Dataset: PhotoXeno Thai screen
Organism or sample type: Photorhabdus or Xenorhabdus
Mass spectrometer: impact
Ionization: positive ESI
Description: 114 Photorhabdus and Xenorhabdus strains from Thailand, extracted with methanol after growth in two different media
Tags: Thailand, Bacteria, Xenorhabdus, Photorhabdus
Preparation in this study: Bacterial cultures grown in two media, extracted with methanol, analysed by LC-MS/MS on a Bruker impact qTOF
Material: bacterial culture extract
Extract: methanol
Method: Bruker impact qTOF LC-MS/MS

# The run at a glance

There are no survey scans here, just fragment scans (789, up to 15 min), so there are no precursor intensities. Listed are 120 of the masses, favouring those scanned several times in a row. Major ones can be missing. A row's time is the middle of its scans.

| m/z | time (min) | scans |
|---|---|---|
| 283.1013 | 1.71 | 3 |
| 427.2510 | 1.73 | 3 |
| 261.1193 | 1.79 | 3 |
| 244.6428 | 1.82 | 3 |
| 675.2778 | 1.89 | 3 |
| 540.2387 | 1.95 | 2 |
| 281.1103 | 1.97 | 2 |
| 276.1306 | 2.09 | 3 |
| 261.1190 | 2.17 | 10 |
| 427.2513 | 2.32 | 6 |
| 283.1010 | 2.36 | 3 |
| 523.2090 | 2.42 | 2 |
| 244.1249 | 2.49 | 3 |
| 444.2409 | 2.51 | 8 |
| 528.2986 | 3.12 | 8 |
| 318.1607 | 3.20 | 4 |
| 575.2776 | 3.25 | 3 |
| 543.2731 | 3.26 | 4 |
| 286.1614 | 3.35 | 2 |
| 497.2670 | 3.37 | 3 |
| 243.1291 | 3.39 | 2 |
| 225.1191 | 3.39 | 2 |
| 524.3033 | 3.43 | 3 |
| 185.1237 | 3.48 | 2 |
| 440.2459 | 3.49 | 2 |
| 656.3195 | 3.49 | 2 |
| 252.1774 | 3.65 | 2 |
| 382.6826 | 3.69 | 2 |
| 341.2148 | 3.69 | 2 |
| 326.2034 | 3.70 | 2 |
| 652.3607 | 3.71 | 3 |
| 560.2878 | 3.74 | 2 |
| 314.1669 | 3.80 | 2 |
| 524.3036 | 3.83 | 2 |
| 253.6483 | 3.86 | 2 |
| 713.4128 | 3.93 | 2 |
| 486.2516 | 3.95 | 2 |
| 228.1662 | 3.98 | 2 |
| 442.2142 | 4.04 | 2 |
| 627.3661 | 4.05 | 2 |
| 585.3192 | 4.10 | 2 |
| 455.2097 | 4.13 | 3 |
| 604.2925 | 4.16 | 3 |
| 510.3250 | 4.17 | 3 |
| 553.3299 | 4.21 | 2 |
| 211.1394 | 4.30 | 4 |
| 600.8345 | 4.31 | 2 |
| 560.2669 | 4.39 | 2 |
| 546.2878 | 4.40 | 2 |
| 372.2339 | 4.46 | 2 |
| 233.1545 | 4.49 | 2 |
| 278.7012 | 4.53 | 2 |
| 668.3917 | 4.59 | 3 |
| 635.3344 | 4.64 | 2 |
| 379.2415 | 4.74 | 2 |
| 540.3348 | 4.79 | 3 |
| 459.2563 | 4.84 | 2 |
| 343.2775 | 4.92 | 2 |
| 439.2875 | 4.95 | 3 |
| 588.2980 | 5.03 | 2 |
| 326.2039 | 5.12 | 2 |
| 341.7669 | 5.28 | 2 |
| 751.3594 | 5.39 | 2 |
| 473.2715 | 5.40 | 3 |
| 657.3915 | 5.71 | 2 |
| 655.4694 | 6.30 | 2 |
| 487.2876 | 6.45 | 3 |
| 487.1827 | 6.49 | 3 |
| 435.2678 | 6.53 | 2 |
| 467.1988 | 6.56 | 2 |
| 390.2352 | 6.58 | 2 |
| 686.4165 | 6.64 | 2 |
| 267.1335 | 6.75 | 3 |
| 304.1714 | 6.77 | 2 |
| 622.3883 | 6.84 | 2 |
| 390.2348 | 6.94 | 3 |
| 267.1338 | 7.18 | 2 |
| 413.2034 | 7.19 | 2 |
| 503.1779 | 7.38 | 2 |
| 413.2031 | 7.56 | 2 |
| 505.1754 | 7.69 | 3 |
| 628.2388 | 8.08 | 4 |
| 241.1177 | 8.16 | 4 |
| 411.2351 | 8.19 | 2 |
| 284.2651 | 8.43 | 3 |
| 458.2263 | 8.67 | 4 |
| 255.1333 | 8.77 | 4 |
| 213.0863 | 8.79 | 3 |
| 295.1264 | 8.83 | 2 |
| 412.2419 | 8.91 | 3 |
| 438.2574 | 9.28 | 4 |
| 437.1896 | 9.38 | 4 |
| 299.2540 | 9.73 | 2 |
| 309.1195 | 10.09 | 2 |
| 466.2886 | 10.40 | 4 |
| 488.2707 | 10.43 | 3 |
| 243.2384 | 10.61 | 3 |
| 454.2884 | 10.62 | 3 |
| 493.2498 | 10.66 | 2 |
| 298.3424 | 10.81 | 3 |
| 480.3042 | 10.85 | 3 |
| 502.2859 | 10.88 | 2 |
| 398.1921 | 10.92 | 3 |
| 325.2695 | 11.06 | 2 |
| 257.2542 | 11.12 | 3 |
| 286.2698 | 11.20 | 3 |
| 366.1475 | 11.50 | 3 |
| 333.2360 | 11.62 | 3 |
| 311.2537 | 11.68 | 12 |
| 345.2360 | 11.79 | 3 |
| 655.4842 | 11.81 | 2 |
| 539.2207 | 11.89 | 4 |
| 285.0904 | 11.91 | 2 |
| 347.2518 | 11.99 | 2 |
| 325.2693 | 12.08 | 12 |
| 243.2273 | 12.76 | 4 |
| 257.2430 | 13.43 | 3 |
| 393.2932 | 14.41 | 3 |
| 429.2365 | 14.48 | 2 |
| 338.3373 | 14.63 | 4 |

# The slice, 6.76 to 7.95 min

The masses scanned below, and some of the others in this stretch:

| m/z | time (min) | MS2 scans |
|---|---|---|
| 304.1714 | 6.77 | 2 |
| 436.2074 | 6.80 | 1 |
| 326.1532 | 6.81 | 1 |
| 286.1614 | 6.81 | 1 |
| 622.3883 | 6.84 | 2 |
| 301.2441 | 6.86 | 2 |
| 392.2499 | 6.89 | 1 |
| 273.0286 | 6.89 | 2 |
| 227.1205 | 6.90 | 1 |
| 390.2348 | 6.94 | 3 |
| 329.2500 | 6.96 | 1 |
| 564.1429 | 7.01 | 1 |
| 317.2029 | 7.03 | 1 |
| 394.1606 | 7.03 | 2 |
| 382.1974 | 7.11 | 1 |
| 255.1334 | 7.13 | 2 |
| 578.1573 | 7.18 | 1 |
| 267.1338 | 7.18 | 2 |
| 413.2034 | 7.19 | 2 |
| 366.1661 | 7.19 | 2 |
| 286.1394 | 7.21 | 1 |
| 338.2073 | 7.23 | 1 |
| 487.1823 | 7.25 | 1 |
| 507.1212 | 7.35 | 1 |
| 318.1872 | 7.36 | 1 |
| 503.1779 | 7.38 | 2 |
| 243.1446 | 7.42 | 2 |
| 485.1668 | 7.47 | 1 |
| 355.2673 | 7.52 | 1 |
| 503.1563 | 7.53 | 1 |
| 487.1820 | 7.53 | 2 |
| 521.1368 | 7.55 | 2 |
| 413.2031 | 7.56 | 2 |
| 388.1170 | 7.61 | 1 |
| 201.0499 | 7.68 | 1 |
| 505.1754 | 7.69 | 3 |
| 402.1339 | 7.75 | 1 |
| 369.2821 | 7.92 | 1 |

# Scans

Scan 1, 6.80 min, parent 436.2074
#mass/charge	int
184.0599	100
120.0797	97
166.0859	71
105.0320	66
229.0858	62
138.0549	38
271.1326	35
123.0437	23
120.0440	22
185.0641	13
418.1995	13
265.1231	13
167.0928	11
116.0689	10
Mass differences fit H2O to 418.1995. Ranked ion formulas (unconfirmed): C26H30NO5+ 0.75; C21H30N3O7+ 0.13. If C26H30NO5+: fragment formulas: 418.1995 C26H28NO4+, 271.1326 C17H19O3+, 265.1231 C18H17O2+, 229.0858 C14H13O3+, 184.0599 C8H10NO4+, 166.0859 C9H12NO2+, 138.0549 C7H8NO2+, 123.0437 C7H7O2+, 120.0440 C7H6NO+, 116.0689 C5H10NO2+, 105.0320 C7H5O+.

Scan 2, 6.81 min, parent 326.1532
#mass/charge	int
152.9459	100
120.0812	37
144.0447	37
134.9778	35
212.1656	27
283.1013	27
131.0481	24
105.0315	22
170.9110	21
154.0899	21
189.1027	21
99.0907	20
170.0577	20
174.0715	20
Likely formula C14H25NO6 ([M+Na]+, ion C14H25NNaO6+). This ion alone may not settle the call.
Assigned peaks:
131.0481 = C9H7O+
144.0447 = C9H6NO+
174.0715 = C5H13NNaO4+
212.1656 = C12H22NO2+

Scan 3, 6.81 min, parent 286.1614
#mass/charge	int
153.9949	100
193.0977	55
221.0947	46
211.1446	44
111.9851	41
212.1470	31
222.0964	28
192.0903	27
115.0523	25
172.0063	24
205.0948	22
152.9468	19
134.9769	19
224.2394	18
Best ion formula, uncertain: C14H24NO5+. This scan alone may not settle the call. Some main peaks are unassigned, so the spectrum may be mixed.

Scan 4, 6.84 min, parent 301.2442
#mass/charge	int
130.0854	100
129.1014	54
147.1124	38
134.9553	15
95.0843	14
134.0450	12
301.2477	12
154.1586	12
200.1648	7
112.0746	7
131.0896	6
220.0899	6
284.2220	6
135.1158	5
[M+H]+ of C16H32N2O3; best candidate, uncertain: Lys-C10:0, CCCCCCCCCC(=O)NC(CCCCN)C(=O)O. Likely class: Carboxylic acids and derivatives. This scan alone may not settle the call.
Ranked candidates for C16H32N2O3 [M+H]+:
Lys-C10:0, CCCCCCCCCC(=O)NC(CCCCN)C(=O)O: 0.65
not listed: 0.35
Assigned peaks:
95.0843 = C7H11+
112.0746 = C6H10NO+
129.1014 = C6H13N2O+
130.0854 = C6H12NO2+
135.1158 = C10H15+
147.1124 = C6H15N2O2+
154.1586 = C10H20N+
200.1648 = C11H22NO2+
284.2220 = C16H30NO3+
301.2477 = C16H33N2O3+ (precursor)

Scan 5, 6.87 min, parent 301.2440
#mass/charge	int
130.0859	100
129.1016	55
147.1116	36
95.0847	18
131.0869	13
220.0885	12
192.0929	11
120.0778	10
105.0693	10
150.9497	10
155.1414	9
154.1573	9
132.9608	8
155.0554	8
Likely formula C16H32N2O3 ([M+H]+, ion C16H33N2O3+). This scan alone may not settle the call.
Ranked candidates for C16H32N2O3 [M+H]+:
Lys-C10:0, CCCCCCCCCC(=O)NC(CCCCN)C(=O)O: 0.26
not listed: 0.74
Assigned peaks:
95.0847 = C7H11+
105.0693 = C8H9+
129.1016 = C6H13N2O+
130.0859 = C6H12NO2+
147.1116 = C6H15N2O2+
154.1573 = C10H20N+
155.1414 = C10H19O+

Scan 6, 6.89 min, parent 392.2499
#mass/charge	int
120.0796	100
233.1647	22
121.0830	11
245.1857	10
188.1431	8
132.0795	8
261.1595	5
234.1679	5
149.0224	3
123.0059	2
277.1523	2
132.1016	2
[M+H]+ of C21H33N3O4; a weak lead is Phe-Leu-Ile, CCC(C)C(NC(=O)C(CC(C)C)NC(=O)C(N)Cc1ccccc1)C(=O)O or something close to it.
Ranked candidates for C21H33N3O4 [M+H]+:
Phe-Leu-Ile, CCC(C)C(NC(=O)C(CC(C)C)NC(=O)C(N)Cc1ccccc1)C(=O)O: 0.07
Phe-Leu-Leu, CC(C)CC(NC(=O)C(CC(C)C)NC(=O)C(N)Cc1ccccc1)C(=O)O: 0.04
Phe-Ile-Ile, CCC(C)C(NC(=O)C(NC(=O)C(N)Cc1ccccc1)C(C)CC)C(=O)O: 0.04
not listed: 0.85
Assigned peaks:
132.0795 = C9H10N+
188.1431 = C13H18N+
233.1647 = C14H21N2O+

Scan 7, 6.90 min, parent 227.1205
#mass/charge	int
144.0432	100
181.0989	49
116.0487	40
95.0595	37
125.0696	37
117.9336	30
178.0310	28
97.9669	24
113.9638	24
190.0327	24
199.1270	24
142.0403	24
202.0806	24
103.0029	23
Mass differences fit CO to 199.1270.

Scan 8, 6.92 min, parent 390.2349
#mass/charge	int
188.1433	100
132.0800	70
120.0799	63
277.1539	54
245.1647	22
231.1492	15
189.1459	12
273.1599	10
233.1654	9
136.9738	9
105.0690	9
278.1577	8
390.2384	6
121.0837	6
Best ion formula, uncertain: C21H32N3O4+.
Assigned peaks:
105.0690 = C8H9+
132.0800 = C9H10N+
188.1433 = C13H18N+
231.1492 = C14H19N2O+
233.1654 = C14H21N2O+
245.1647 = C15H21N2O+
273.1599 = C16H21N2O2+
390.2384 = C21H32N3O4+ (precursor)

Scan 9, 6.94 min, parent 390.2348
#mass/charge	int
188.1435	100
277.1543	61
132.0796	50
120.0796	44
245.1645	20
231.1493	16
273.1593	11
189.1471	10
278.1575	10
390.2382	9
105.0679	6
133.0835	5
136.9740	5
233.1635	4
Best ion formula, uncertain: C21H32N3O4+.
Assigned peaks:
105.0679 = C8H9+
132.0796 = C9H10N+
188.1435 = C13H18N+
231.1493 = C14H19N2O+
245.1645 = C15H21N2O+
273.1593 = C16H21N2O2+
390.2382 = C21H32N3O4+ (precursor)

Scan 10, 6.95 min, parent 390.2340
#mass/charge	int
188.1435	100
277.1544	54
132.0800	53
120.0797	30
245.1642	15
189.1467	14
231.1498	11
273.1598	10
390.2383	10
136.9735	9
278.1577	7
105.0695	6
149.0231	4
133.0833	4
Best ion formula, uncertain: C21H32N3O4+.
Assigned peaks:
105.0695 = C8H9+
132.0800 = C9H10N+
188.1435 = C13H18N+
231.1498 = C14H19N2O+
245.1642 = C15H21N2O+
273.1598 = C16H21N2O2+
390.2383 = C21H32N3O4+ (precursor)

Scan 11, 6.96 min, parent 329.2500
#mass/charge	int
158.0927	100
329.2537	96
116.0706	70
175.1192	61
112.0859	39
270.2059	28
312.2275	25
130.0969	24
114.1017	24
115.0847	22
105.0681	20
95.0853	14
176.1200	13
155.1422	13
[M+H]+ of C16H32N4O3; a weak lead is C10:0 N-Acyl Arginine, CCCCCCCCCC(=O)NC(CCCNC(=N)N)C(=O)O or something close to it. The candidate was generated in silico. Likely class: Carboxylic acids and derivatives.
Assigned peaks:
95.0853 = C7H11+
105.0681 = C8H9+
112.0859 = C5H10N3+
114.1017 = C5H12N3+
115.0847 = C5H11N2O+
116.0706 = C5H10NO2+
130.0969 = C5H12N3O+
155.1422 = C10H19O+
270.2059 = C15H28NO3+
312.2275 = C16H30N3O3+
329.2537 = C16H33N4O3+ (precursor)

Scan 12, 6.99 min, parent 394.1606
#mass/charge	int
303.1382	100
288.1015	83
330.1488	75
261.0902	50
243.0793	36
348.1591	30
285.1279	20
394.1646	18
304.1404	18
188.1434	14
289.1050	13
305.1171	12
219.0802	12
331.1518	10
Ranked ion formulas (unconfirmed): C23H24NO5+ 0.51. The first would be C23H23NO5 as [M+H]+. If C23H24NO5+: fragment formulas: 348.1591 C22H22NO3+, 330.1488 C22H20NO2+, 305.1171 C20H17O3+, 303.1382 C21H19O2+, 288.1015 C19H14NO2+, 285.1279 C21H17O+, 261.0902 C18H13O2+, 243.0793 C18H11O+, 219.0802 C16H11O+, 188.1434 C13H18N+.

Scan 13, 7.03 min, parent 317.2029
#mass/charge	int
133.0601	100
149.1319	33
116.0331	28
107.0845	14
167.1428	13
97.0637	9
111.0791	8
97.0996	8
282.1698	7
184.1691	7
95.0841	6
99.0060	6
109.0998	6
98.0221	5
Low-mass fragments fit 116.0331 C4H6NO3+, 97.0996 C7H13+. Ranked ion formulas (unconfirmed): C15H29N2O5+ 0.18.

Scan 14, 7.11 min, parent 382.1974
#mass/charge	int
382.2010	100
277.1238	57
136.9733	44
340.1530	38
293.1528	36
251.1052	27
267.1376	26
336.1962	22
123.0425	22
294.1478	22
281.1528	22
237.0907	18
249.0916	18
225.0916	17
Mass differences fit C3H6 to 340.1530.

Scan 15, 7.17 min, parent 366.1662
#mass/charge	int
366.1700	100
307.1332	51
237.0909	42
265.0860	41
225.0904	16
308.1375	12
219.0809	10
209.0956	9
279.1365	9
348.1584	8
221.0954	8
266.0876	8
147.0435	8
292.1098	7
Best ion formula, uncertain: C22H24NO4+.
Assigned peaks:
147.0435 = C9H7O2+
209.0956 = C15H13O+
219.0809 = C16H11O+
221.0954 = C16H13O+
225.0904 = C15H13O2+
237.0909 = C16H13O2+
265.0860 = C17H13O3+
279.1365 = C19H19O2+
307.1332 = C20H19O3+
348.1584 = C22H22NO3+
366.1700 = C22H24NO4+ (precursor)

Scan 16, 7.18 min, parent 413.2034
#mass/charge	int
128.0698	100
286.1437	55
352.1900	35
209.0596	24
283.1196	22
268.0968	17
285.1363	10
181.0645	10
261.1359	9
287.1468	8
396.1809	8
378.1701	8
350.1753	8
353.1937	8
Best ion formula, uncertain: C23H29N2O5+.
Assigned peaks:
128.0698 = C6H10NO2+
181.0645 = C13H9O+
209.0596 = C14H9O2+
261.1359 = C18H17N2+
268.0968 = C16H14NO3+
283.1196 = C20H15N2+
285.1363 = C20H17N2+
286.1437 = C17H20NO3+
350.1753 = C22H24NO3+
352.1900 = C22H26NO3+
378.1701 = C23H24NO4+
396.1809 = C23H26NO5+

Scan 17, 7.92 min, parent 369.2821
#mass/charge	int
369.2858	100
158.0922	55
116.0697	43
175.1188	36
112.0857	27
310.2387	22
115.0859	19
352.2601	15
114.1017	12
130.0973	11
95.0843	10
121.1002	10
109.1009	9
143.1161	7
Level 3: related to FA 12:1 amide of arginine, with +CH2 (+14.0157 Da). That gives C19H36N4O3 ([M+H]+). Suggests one more CH2 (methylated form or homolog). Treat the relationship as a lead only.
Assigned peaks:
95.0843 = C7H11+
109.1009 = C8H13+
112.0857 = C5H10N3+
114.1017 = C5H12N3+
115.0859 = C5H11N2O+
116.0697 = C5H10NO2+
121.1002 = C9H13+
130.0973 = C5H12N3O+
158.0922 = C6H12N3O2+
175.1188 = C6H15N4O2+
310.2387 = C18H32NO3+
352.2601 = C19H34N3O3+
369.2858 = C19H37N4O3+ (precursor)

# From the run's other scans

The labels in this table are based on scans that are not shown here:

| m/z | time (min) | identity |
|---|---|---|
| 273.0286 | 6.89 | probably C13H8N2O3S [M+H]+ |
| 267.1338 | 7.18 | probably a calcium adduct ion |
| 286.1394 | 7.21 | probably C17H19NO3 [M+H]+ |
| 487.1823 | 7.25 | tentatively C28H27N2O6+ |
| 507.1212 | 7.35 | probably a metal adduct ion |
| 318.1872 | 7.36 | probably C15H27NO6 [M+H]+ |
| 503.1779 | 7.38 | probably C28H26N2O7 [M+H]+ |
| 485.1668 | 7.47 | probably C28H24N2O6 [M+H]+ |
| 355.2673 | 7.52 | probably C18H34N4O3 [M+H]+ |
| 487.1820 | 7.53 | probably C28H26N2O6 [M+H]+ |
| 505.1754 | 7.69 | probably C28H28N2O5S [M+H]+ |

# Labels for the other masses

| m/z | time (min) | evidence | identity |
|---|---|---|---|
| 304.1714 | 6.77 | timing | probably [M+H]+ of the molecule that gives 326.1532 (C14H25NO6) |
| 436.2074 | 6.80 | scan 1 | no label |
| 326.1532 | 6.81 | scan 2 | probably C14H25NO6 [M+Na]+ |
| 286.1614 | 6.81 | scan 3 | tentatively C14H24NO5+ (the spectrum may be mixed) |
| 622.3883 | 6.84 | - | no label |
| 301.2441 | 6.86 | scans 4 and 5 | tentatively Lys-C10:0, C16H32N2O3 [M+H]+ |
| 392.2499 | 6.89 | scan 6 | tentatively Phe-Leu-Ile or an isomer, C21H33N3O4 [M+H]+ |
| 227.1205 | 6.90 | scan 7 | no label |
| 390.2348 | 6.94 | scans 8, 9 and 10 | tentatively C21H32N3O4+ |
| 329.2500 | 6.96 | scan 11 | tentatively C10:0 N-Acyl Arginine or an isomer, C16H32N4O3 [M+H]+ |
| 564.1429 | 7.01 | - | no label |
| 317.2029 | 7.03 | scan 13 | no label |
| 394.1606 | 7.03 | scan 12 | no label |
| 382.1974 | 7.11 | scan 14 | no label |
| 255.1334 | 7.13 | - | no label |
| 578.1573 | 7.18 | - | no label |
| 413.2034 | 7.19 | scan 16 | tentatively C23H29N2O5+ |
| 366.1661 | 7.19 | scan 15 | tentatively C22H24NO4+ |
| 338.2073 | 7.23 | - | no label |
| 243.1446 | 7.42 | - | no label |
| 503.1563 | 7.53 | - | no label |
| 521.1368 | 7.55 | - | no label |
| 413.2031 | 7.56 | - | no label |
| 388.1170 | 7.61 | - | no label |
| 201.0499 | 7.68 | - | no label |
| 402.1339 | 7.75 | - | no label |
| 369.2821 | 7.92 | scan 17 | probably C19H36N4O3 [M+H]+ |

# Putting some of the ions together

- At 6.81 min, 2 masses probably come from one molecule, C14H25NO6: 326.1532 [M+Na]+ and 304.1714 [M+H]+.